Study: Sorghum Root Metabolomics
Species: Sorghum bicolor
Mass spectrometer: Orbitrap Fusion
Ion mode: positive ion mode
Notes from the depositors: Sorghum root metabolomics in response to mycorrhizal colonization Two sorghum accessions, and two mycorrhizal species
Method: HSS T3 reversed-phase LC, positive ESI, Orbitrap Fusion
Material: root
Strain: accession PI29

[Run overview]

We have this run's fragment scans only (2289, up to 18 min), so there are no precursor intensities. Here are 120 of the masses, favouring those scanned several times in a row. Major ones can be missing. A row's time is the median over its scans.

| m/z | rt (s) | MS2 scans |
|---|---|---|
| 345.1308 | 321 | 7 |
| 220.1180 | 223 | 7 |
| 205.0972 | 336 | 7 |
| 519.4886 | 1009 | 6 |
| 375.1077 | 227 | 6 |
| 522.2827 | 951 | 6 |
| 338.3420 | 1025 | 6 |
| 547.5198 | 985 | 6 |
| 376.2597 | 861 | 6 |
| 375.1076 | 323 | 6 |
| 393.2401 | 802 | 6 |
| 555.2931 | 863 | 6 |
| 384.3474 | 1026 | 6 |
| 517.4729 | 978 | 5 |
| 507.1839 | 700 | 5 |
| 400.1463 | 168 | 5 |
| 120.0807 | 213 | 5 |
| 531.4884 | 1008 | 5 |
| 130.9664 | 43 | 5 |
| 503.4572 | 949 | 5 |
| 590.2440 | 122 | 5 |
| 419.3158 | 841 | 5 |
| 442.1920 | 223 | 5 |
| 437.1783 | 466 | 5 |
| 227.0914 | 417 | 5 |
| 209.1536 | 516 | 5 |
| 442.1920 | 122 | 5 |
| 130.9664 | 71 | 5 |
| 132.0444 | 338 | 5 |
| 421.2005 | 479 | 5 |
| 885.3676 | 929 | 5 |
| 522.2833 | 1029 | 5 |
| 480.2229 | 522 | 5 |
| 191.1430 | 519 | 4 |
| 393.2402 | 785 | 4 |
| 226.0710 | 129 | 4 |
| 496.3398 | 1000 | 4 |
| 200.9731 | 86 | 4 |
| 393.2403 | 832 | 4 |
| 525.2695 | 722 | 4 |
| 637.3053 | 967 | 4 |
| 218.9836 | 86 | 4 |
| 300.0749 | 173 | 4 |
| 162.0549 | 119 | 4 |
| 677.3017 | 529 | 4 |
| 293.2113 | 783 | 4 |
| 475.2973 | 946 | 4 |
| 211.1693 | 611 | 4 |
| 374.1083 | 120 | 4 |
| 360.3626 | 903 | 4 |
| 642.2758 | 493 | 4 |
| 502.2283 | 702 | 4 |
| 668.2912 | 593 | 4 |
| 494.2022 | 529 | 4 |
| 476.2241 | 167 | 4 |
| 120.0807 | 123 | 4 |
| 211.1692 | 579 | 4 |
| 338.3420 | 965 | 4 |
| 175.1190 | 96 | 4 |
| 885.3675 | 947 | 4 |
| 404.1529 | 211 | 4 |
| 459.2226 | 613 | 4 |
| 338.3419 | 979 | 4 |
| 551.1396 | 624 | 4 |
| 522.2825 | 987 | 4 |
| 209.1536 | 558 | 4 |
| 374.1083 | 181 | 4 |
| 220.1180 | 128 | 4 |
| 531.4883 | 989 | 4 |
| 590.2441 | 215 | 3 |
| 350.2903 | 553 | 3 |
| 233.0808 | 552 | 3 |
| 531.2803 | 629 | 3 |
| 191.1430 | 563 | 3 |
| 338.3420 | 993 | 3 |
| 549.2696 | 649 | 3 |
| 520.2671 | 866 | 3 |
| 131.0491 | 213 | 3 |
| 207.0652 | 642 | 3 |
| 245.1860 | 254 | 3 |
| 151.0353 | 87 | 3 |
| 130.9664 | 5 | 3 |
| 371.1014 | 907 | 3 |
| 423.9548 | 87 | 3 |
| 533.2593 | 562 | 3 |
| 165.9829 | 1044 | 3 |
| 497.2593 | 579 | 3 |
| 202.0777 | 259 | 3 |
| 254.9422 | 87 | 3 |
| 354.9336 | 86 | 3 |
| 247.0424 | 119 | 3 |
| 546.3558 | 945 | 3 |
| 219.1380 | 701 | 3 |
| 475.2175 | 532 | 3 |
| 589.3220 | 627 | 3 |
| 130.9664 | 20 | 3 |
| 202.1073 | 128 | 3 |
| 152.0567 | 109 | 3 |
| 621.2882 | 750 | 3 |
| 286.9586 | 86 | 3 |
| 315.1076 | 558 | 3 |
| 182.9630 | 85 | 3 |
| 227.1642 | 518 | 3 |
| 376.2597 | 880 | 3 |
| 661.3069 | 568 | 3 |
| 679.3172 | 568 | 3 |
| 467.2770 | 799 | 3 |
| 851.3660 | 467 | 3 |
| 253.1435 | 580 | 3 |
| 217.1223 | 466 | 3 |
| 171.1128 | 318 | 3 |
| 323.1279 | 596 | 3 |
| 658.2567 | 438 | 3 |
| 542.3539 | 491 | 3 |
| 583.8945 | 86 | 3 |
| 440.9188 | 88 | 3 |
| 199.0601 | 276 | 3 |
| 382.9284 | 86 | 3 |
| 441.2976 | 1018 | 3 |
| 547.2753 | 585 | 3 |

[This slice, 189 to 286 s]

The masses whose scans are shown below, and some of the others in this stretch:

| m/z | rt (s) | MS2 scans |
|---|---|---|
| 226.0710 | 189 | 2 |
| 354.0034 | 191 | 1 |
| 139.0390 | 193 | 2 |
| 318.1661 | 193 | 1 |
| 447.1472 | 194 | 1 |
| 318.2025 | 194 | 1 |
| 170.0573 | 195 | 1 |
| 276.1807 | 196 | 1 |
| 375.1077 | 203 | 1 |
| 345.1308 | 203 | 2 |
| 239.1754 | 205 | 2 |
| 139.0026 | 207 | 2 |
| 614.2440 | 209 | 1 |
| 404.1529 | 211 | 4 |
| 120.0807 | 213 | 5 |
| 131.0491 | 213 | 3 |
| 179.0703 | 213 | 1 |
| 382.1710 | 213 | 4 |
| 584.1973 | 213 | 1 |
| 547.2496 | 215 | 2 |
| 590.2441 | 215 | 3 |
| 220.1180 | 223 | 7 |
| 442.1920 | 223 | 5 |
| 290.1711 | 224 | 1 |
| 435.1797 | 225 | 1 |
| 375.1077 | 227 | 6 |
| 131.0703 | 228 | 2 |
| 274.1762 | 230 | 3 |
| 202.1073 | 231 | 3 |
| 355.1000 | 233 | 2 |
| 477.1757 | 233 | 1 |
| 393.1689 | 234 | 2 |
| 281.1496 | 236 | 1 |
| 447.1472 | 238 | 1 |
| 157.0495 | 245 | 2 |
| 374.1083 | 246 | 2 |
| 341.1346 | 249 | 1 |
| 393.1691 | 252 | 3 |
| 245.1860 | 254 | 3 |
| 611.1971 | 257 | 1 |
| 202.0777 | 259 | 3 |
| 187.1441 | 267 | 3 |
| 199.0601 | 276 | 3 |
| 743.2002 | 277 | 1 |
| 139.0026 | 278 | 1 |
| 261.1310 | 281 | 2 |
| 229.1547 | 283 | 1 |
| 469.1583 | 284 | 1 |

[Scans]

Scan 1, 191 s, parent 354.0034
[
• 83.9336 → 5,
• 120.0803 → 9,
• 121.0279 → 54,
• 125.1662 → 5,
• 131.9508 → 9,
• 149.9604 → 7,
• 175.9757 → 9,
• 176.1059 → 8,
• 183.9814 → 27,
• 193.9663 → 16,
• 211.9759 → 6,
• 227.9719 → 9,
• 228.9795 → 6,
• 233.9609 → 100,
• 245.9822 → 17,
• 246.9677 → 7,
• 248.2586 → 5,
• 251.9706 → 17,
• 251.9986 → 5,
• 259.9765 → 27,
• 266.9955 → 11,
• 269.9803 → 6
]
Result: Reads as inorganic or metal-containing ion.

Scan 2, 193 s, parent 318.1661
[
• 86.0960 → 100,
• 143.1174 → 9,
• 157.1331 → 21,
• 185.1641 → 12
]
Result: Ion C13H24N3O6+, likely [M+H]+ of C13H23N3O6; structure open.
Structure candidates for C13H23N3O6 [M+H]+, most likely first:
Leu-Ala-Asp, CC(C)CC(N)C(=O)NC(C)C(=O)NC(CC(=O)O)C(=O)O, p=37%
Ile-Ala-Asp, CCC(C)C(N)C(=O)NC(C)C(=O)NC(CC(=O)O)C(=O)O, p=6%
Leu-Gly-Glu, CC(C)CC(N)C(=O)NCC(=O)NC(CCC(=O)O)C(=O)O, p=5%
Ala-Leu-Asp, CC(C)CC(NC(=O)C(C)N)C(=O)NC(CC(=O)O)C(=O)O, p=4%
Ala-Ile-Asp, CCC(C)C(NC(=O)C(C)N)C(=O)NC(CC(=O)O)C(=O)O, p=3%
other, p=45%
Peak formulas, by exact mass:
86.0960: C5H12N+
143.1174: C7H15N2O+
157.1331: C8H17N2O+
185.1641: C10H21N2O+

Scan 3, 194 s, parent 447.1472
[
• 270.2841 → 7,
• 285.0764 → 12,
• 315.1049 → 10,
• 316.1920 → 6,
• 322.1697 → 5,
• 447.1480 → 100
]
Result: Best ion formula, uncertain: C17H28NaO12+. This scan alone may not settle the call.

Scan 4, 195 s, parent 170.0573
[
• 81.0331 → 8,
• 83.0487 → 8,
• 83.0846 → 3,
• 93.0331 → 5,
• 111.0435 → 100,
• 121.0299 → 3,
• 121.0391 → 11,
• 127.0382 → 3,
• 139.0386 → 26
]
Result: Fragments with one fitting formula: 139.0386 C7H7O3+, 111.0435 C6H7O2+, 93.0331 C6H5O+, 81.0331 C5H5O+.

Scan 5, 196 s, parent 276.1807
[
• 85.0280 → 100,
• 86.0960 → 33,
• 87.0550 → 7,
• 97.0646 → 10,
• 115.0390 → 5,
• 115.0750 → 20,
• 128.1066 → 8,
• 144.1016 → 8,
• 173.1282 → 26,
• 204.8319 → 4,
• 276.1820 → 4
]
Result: Level 3: CAR 6:0;O | C13H25NO5 | [M+H]+.
Peak formulas, by exact mass:
85.0280: C4H5O2+
86.0960: C5H12N+
97.0646: C6H9O+
115.0390: C5H7O3+
115.0750: C6H11O2+
128.1066: C7H14NO+
144.1016: C7H14NO2+
276.1820: C13H26NO5+ precursor

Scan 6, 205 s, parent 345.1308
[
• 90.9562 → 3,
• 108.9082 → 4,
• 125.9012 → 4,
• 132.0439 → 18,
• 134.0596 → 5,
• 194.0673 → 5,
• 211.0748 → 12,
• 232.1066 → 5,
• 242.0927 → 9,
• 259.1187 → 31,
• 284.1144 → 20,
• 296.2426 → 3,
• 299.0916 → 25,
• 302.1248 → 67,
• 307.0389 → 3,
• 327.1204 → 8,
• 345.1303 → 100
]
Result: Likely calcium adduct ion: CaC11H26N2O6Na+.

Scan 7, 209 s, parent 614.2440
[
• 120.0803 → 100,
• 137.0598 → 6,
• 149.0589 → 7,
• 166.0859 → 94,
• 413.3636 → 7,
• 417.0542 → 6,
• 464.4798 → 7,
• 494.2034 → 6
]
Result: Fragments with one fitting formula: 166.0859 C9H12NO2+, 120.0803 C8H10N+. Commonly read as 120.0803 (phenylalanine immonium), though other structures fit.

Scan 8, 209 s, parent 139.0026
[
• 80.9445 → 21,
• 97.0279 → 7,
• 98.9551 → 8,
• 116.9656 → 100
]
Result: Reads as inorganic or metal-containing ion.

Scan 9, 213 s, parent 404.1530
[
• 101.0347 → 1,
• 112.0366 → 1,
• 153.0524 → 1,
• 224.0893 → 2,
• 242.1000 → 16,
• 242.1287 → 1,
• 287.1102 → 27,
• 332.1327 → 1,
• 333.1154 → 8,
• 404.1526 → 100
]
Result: Ion C15H27NNaO10+, likely [M+Na]+ of C15H27NO10; structure open.

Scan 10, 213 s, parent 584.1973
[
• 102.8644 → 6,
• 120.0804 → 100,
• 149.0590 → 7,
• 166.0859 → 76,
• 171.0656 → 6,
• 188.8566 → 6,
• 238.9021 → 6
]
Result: Formula candidates: C26H34NO14+, score 0.75. Top candidate: [M+NH4]+ of C26H30O14. If C26H34NO14+: assigned ions: 171.0656 C8H11O4+, 166.0859 C9H12NO2+, 149.0590 C9H9O2+.

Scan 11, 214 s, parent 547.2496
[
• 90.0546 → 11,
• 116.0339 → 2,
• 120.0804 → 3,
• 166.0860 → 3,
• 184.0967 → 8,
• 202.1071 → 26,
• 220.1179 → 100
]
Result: Formula candidates: C24H39N2O12+, score 0.70. If C24H39N2O12+: fragments: 220.1179 C9H18NO5+, 202.1071 C9H16NO4+, 184.0967 C9H14NO3+, 90.0546 C3H8NO2+.

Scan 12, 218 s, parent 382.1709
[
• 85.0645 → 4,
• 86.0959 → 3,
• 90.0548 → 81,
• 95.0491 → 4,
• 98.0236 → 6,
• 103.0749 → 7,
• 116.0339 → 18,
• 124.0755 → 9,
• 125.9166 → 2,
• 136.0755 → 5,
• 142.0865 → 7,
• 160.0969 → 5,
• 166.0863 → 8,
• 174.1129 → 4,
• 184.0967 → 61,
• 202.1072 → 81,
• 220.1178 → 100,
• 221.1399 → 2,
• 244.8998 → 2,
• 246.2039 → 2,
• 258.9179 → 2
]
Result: Elutes with scan 9, and the two masses fit one molecule, C15H27NO10, as [M+Na]+ there and [M+H]+ here. Tentatively CC(C)(COC1OC(CO)C(O)C(O)C1O)C(O)C(=O)NCCC(=O)O or a related isomer (C15H27NO10, [M+H]+).
Structure candidates for C15H27NO10 [M+H]+, most likely first:
CC(C)(COC1OC(CO)C(O)C(O)C1O)C(O)C(=O)NCCC(=O)O, p=23%
other, p=77%
Peak formulas, by exact mass:
90.0548: C3H8NO2+
95.0491: C6H7O+
98.0236: C4H4NO2+
103.0749: C5H11O2+
116.0339: C4H6NO3+
124.0755: C7H10NO+
136.0755: C8H10NO+
142.0865: C7H12NO2+
160.0969: C7H14NO3+
166.0863: C9H12NO2+
174.1129: C8H16NO3+
184.0967: C9H14NO3+
202.1072: C9H16NO4+
220.1178: C9H18NO5+

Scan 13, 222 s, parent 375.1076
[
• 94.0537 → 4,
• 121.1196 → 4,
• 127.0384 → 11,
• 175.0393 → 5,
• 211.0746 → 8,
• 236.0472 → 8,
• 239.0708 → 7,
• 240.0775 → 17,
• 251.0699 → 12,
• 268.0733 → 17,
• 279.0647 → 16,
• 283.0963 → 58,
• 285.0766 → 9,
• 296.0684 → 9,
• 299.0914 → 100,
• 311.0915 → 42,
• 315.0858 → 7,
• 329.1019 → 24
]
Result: Ion C19H19O8+, likely [M+H]+ of C19H18O8; structure open.
Structure candidates for C19H18O8 [M+H]+, most likely first:
COc1cc(C2Oc3c(OC)cc(C(=O)C(=O)O)cc3C2CO)ccc1O (in silico), p=16%
other, p=84%
Peak formulas, by exact mass:
127.0384: C6H7O3+
175.0393: C10H7O3+
211.0746: C14H11O2+
240.0775: C15H12O3+•
251.0699: C16H11O3+
279.0647: C17H11O4+
283.0963: C17H15O4+ loss of C2H4O4
299.0914: C17H15O5+ loss of C2H4O3
315.0858: C17H15O6+ loss of C2H4O2

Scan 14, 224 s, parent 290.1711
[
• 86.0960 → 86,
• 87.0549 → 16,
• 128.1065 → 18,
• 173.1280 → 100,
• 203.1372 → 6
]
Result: Tentatively Ser-Leu-Ala, CC(C)CC(NC(=O)C(N)CO)C(=O)NC(C)C(=O)O or a related isomer (C12H23N3O5, [M+H]+).
Structure candidates for C12H23N3O5 [M+H]+, most likely first:
Ser-Leu-Ala, CC(C)CC(NC(=O)C(N)CO)C(=O)NC(C)C(=O)O, p=40%
Leu-Ser-Ala, CC(C)CC(N)C(=O)NC(CO)C(=O)NC(C)C(=O)O, p=7%
Ser-Ile-Ala, CCC(C)C(NC(=O)C(N)CO)C(=O)NC(C)C(=O)O, p=6%
COC(=O)CNC(=O)C(CC(C)C)NC(=O)C(N)CO (in silico), p=3%
other, p=44%
Peak formulas, by exact mass:
86.0960: C5H12N+
87.0549: C3H7N2O+
128.1065: C7H14NO+
173.1280: C8H17N2O2+

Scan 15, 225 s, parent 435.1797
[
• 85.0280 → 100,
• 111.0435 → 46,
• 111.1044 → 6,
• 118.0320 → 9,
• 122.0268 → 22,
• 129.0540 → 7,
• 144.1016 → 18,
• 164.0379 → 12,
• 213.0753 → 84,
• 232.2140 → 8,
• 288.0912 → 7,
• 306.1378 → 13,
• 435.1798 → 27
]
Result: Formula candidates: C18H31N2O8S+, score 0.56. If C18H31N2O8S+: fragments: 213.0753 C10H13O5+, 164.0379 C5H10NO3S+, 144.1016 C7H14NO2+, 129.0540 C6H9O3+, 122.0268 C3H8NO2S+, 118.0320 C4H8NOS+, 111.0435 C6H7O2+, 85.0280 C4H5O2+.

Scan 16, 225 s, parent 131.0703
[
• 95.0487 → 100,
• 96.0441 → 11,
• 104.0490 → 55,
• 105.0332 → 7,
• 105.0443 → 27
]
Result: Ion C6H11O3+, likely [M+H]+ of C6H10O3; structure open.
Peak formulas, by exact mass:
95.0487: C6H7O+ loss of 2 H2O

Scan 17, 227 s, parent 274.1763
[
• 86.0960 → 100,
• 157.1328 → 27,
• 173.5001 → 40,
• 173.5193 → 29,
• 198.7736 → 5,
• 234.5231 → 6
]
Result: Ion C12H24N3O4+, likely [M+H]+ of C12H23N3O4; structure open.
Structure candidates for C12H23N3O4 [M+H]+, most likely first:
Ala-Leu-Ala, CC(C)CC(NC(=O)C(C)N)C(=O)NC(C)C(=O)O, p=40%
Leu-Ala-Ala, CC(C)CC(N)C(=O)NC(C)C(=O)NC(C)C(=O)O, p=11%
Ala-Ile-Ala, CCC(C)C(NC(=O)C(C)N)C(=O)NC(C)C(=O)O, p=7%
Ile-Ala-Ala, CCC(C)C(N)C(=O)NC(C)C(=O)NC(C)C(=O)O, p=4%
other, p=38%
Peak formulas, by exact mass:
86.0960: C5H12N+
157.1328: C8H17N2O+

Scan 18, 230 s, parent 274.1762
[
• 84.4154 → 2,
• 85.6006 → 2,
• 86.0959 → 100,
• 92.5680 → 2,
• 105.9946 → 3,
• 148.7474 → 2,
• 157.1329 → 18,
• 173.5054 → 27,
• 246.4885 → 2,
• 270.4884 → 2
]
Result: Ion C12H24N3O4+, likely [M+H]+ of C12H23N3O4; structure open.
Structure candidates for C12H23N3O4 [M+H]+, most likely first:
Ala-Leu-Ala, CC(C)CC(NC(=O)C(C)N)C(=O)NC(C)C(=O)O, p=37%
Leu-Ala-Ala, CC(C)CC(N)C(=O)NC(C)C(=O)NC(C)C(=O)O, p=16%
Ala-Ile-Ala, CCC(C)C(NC(=O)C(C)N)C(=O)NC(C)C(=O)O, p=8%
Ile-Ala-Ala, CCC(C)C(N)C(=O)NC(C)C(=O)NC(C)C(=O)O, p=4%
other, p=35%
Peak formulas, by exact mass:
86.0959: C5H12N+
157.1329: C8H17N2O+

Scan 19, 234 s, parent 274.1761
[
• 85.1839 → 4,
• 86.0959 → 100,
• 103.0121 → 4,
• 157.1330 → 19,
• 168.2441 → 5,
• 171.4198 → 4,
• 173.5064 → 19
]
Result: Ion C12H24N3O4+, likely [M+H]+ of C12H23N3O4; structure open.
Structure candidates for C12H23N3O4 [M+H]+, most likely first:
Ala-Leu-Ala, CC(C)CC(NC(=O)C(C)N)C(=O)NC(C)C(=O)O, p=37%
Leu-Ala-Ala, CC(C)CC(N)C(=O)NC(C)C(=O)NC(C)C(=O)O, p=12%
Ala-Ile-Ala, CCC(C)C(NC(=O)C(C)N)C(=O)NC(C)C(=O)O, p=6%
other, p=45%
Peak formulas, by exact mass:
86.0959: C5H12N+
157.1330: C8H17N2O+

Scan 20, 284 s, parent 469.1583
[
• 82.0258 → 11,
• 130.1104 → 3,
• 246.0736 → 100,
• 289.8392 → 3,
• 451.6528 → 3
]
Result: Best ion formula, uncertain: C22H26N2NaO8+. This scan alone may not settle the call.
Peak formulas, by exact mass:
82.0258: C2H5NNaO+
246.0736: C11H13NNaO4+

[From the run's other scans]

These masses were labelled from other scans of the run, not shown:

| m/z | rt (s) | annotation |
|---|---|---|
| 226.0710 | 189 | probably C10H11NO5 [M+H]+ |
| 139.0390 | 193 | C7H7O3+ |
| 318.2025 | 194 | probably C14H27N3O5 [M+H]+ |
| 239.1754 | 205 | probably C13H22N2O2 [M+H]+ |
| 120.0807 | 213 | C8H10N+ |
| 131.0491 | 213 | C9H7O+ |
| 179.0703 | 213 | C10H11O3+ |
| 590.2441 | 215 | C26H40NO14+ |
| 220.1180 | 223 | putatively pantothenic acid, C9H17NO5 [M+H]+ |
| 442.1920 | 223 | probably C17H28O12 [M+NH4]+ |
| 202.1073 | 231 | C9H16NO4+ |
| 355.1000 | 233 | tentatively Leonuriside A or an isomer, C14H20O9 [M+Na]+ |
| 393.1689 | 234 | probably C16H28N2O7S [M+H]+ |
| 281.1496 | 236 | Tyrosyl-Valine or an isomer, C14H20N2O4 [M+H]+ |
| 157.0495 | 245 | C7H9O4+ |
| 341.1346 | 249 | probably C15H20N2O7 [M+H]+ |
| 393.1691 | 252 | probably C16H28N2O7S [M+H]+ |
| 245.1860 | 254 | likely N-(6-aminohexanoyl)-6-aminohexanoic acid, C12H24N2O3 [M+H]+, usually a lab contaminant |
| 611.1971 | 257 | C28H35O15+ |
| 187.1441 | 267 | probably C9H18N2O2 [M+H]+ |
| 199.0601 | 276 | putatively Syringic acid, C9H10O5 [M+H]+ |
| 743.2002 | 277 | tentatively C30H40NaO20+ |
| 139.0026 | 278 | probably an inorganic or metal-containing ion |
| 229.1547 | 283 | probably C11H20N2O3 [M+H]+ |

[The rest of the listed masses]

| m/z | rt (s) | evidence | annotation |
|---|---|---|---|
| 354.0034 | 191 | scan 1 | probably an inorganic or metal-containing ion |
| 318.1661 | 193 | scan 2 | probably C13H23N3O6 [M+H]+ |
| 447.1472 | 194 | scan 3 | tentatively C17H28NaO12+ |
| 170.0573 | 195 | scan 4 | unlabelled |
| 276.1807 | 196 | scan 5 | CAR 6:0;O, C13H25NO5 [M+H]+ |
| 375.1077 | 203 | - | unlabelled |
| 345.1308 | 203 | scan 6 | probably a calcium adduct ion |
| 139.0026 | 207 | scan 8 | probably an inorganic or metal-containing ion |
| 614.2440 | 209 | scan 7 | unlabelled |
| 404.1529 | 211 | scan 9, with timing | probably [M+Na]+ of the molecule that gives 382.1710 (C15H27NO10) |
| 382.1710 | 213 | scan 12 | tentatively CC(C)(COC1OC(CO)C(O)C(O)C1O)C(O)C(=O)NCCC(=O)O or an isomer, C15H27NO10 [M+H]+ |
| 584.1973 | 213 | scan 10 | unlabelled |
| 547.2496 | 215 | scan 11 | unlabelled |
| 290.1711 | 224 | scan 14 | tentatively Ser-Leu-Ala or an isomer, C12H23N3O5 [M+H]+ |
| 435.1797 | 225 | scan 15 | unlabelled |
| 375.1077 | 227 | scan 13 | probably C19H18O8 [M+H]+ |
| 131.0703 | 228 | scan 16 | probably C6H10O3 [M+H]+ |
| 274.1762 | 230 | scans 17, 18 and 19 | probably C12H23N3O4 [M+H]+ |
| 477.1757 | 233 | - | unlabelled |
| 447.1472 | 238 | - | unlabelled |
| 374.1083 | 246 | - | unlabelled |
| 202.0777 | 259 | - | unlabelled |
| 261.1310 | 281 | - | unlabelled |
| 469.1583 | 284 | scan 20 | tentatively C22H26N2NaO8+ |

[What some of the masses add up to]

- At 213 s, 2 masses probably come from one molecule, tentatively CC(C)(COC1OC(CO)C(O)C(O)C1O)C(O)C(=O)NCCC(=O)O or an isomer (C15H27NO10): 382.1710 [M+H]+ and 404.1529 [M+Na]+.